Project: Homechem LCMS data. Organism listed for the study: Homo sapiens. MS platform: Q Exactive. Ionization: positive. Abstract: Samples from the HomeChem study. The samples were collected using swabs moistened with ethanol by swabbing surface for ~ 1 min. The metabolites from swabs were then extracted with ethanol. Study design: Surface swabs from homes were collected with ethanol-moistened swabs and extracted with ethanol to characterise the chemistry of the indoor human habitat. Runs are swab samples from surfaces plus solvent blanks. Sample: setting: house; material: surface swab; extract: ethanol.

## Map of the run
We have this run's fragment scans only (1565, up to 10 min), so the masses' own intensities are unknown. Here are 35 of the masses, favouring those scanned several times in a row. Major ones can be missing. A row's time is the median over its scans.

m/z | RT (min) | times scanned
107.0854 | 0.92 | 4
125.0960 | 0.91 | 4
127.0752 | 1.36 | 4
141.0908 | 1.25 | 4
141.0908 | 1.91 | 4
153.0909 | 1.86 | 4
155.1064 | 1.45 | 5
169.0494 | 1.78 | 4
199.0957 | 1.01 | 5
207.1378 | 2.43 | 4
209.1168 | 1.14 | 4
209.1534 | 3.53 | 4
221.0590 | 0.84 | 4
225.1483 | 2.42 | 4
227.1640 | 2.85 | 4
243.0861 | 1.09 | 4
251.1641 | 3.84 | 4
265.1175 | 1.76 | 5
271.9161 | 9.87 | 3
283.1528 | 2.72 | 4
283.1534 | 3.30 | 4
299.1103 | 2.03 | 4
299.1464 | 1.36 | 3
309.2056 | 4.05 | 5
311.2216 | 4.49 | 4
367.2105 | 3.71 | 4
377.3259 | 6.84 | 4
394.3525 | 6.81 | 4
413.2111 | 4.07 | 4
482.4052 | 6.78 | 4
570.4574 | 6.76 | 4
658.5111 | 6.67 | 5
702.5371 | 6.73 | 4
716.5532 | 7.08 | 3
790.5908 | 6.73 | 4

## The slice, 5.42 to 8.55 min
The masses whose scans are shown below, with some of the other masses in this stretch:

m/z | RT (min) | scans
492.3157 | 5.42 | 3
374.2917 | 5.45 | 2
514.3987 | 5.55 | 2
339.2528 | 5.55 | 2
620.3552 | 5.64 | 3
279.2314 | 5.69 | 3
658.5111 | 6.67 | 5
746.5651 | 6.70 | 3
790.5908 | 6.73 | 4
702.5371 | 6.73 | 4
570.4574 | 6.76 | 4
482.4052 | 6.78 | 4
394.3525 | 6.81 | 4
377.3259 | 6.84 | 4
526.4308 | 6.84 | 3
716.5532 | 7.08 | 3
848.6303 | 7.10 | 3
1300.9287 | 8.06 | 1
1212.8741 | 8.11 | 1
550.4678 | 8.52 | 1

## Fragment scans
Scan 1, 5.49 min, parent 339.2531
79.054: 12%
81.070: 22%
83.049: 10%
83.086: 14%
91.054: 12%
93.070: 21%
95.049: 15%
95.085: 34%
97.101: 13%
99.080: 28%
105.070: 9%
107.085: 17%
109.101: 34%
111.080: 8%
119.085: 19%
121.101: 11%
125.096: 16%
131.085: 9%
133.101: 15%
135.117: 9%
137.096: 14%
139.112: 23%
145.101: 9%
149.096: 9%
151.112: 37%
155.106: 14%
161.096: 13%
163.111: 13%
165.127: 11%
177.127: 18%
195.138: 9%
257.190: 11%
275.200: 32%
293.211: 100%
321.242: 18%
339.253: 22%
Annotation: Tentatively the lipid FA 18:3;O2 ethyl ester (C20H34O4, [M+H]+). (p = 0.51).
Peak assignments:
- m/z 79.054 C6H7+
- m/z 81.070 C6H9+
- m/z 83.049 C5H7O+
- m/z 83.086 C6H11+
- m/z 91.054 C7H7+
- m/z 93.070 C7H9+
- m/z 95.049 C6H7O+
- m/z 95.085 C7H11+
- m/z 97.101 C7H13+
- m/z 99.080 C6H11O+
- m/z 105.070 C8H9+
- m/z 107.085 C8H11+
- m/z 109.101 C8H13+
- m/z 111.080 C7H11O+
- m/z 119.085 C9H11+
- m/z 121.101 C9H13+
- m/z 131.085 C10H11+
- m/z 133.101 C10H13+
- m/z 135.117 C10H15+
- m/z 137.096 C9H13O+
- m/z 139.112 C9H15O+
- m/z 145.101 C11H13+
- m/z 149.096 C10H13O+
- m/z 151.112 C10H15O+
- m/z 155.106 C9H15O2+
- m/z 161.096 C11H13O+
- m/z 163.111 C11H15O+
- m/z 165.127 C11H17O+
- m/z 177.127 C12H17O+
- m/z 195.138 C12H19O2+
- m/z 257.190 C18H25O+
- m/z 275.200 C18H27O2+
- m/z 293.211 C18H29O3+
- m/z 321.242 C20H33O3+
- m/z 339.253 C20H35O4+ precursor

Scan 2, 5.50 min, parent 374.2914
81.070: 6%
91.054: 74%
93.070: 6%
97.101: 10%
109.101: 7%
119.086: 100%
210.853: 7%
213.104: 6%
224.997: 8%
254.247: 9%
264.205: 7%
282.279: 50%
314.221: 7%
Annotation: Ion formula probably C20H40NO5+. A better scan would help confirm this. (p = 0.55).
Peak assignments:
- m/z 81.070 C6H9+
- m/z 91.054 C7H7+
- m/z 93.070 C7H9+
- m/z 97.101 C7H13+
- m/z 109.101 C8H13+
- m/z 119.086 C9H11+
- m/z 254.247 C16H32NO+
- m/z 282.279 C18H36NO+

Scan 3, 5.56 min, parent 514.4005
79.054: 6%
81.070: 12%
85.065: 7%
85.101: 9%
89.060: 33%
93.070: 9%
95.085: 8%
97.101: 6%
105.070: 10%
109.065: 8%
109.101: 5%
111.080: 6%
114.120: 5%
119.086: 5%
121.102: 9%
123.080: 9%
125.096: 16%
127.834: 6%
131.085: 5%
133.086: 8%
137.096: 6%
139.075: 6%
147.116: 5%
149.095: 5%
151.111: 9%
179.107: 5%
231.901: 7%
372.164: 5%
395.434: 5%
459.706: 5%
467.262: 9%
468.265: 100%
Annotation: Low-mass fragments fit 137.096 C9H13O+, 133.086 C6H13O3+, 131.085 C10H11+, 121.102 C9H13+, 119.086 C9H11+, 111.080 C7H11O+, 109.101 C8H13+, 109.065 C7H9O+, 105.070 C8H9+, 97.101 C7H13+, 95.085 C7H11+, 93.070 C7H9+, 89.060 C4H9O2+, 85.101 C6H13+, 85.065 C5H9O+, 81.070 C6H9+, 79.054 C6H7+. Commonly read as 89.060 (polyethylene glycol unit), though other structures fit. Formula: undetermined. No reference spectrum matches.

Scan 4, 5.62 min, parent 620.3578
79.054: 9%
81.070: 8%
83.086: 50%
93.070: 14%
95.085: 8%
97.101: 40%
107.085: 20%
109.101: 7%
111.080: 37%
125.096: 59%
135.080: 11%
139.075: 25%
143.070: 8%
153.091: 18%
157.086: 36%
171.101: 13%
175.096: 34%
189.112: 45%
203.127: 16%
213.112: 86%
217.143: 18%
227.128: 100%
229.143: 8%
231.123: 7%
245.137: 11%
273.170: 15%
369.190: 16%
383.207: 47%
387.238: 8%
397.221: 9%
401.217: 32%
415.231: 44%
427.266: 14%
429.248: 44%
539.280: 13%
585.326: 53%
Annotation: Low-mass fragments fit 171.101 C9H15O3+, 157.086 C8H13O3+, 143.070 C7H11O3+, 111.080 C7H11O+, 109.101 C8H13+, 107.085 C8H11+, 97.101 C7H13+, 95.085 C7H11+, 93.070 C7H9+, 83.086 C6H11+, 81.070 C6H9+, 79.054 C6H7+. Formula: undetermined. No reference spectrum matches.

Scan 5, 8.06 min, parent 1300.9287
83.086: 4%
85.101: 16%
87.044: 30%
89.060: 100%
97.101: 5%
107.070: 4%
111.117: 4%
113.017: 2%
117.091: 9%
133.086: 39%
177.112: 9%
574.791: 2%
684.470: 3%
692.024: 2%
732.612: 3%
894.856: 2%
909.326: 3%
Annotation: Ion C64H134NO24+, likely [M+NH4]+ of C64H130O24; structure open. (p = 0.74).
Peak assignments:
- m/z 83.086 C6H11+
- m/z 85.101 C6H13+
- m/z 87.044 C4H7O2+
- m/z 89.060 C4H9O2+
- m/z 97.101 C7H13+
- m/z 111.117 C8H15+
- m/z 117.091 C6H13O2+
- m/z 133.086 C6H13O3+
- m/z 177.112 C8H17O4+
Structure candidates for C64H130O24 [M+NH4]+, most likely first:
- CCCCCCCCCCCCCCCCCCOCCOCCOCCOCCOCCOCCOCCOCCOCCOCCOCCOCCOCCOCCOCCOCCOCCOCCOCCOCCOCCOCCOCCO, p=49%
- other, p=51%

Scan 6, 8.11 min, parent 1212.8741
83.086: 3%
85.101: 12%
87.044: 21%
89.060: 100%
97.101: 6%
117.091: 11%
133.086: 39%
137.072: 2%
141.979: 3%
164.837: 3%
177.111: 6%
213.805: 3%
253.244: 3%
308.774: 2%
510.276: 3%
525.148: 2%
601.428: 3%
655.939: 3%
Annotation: [M+NH4]+ of C60H122O22; a weak lead is CCCCCCCCCCCCCCCCCCOCCOCCOCCOCCOCCOCCOCCOCCOCCOCCOCCOCCOCCOCCOCCOCCOCCOCCOCCOCCOCCO or something close to it. (p = 0.51).
Peak assignments:
- m/z 85.101 C6H13+
- m/z 87.044 C4H7O2+
- m/z 89.060 C4H9O2+
- m/z 97.101 C7H13+
- m/z 117.091 C6H13O2+
- m/z 133.086 C6H13O3+
- m/z 177.111 C8H17O4+
Structure candidates for C60H122O22 [M+NH4]+, most likely first:
- CCCCCCCCCCCCCCCCCCOCCOCCOCCOCCOCCOCCOCCOCCOCCOCCOCCOCCOCCOCCOCCOCCOCCOCCOCCOCCOCCO, p=42%
- other, p=58%

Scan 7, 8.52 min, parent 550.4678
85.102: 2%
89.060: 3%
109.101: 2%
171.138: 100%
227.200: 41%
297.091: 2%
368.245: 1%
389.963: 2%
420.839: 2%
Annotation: Ion formula probably C30H64NO7+. This ion alone may not settle the call. (p = 0.56).
Peak assignments:
- m/z 171.138 C10H19O2+
- m/z 227.200 C14H27O2+

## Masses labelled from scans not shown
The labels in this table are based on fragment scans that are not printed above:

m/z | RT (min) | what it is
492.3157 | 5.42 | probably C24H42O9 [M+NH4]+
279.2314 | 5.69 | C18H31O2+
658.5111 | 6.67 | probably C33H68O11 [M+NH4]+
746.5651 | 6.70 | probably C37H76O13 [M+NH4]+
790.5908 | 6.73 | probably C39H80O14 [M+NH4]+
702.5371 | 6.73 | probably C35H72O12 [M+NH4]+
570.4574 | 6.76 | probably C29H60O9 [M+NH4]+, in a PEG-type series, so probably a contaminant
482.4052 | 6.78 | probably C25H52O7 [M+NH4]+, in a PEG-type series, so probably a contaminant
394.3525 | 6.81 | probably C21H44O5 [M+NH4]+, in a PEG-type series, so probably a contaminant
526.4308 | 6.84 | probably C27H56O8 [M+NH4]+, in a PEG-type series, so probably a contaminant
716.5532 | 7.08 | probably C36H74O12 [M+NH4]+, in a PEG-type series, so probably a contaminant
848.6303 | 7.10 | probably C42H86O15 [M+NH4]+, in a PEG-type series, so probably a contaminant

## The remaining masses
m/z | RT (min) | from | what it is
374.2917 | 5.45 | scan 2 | tentatively C20H40NO5+
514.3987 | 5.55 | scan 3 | unlabelled
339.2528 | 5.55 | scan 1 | tentatively FA 18:3;O2 ethyl ester, C20H34O4 [M+H]+
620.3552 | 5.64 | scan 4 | unlabelled
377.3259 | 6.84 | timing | probably [M+H]+ of the molecule that gives 394.3525 (C21H44O5), in a PEG-type series, so probably a contaminant
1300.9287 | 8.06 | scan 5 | probably C64H130O24 [M+NH4]+, in a PEG-type series, so probably a contaminant
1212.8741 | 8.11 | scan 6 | tentatively CCCCCCCCCCCCCCCCCCOCCOCCOCCOCCOCCOCCOCCOCCOCCOCCOCCOCCOCCOCCOCCOCCOCCOCCOCCOCCOCCO or an isomer, C60H122O22 [M+NH4]+, usually a lab contaminant
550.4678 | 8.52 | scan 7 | tentatively C30H64NO7+

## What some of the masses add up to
- At 6.81 min, 2 masses probably come from one molecule, C21H44O5, in a PEG-type series, so probably a contaminant: 394.3525 [M+NH4]+ and 377.3259 [M+H]+.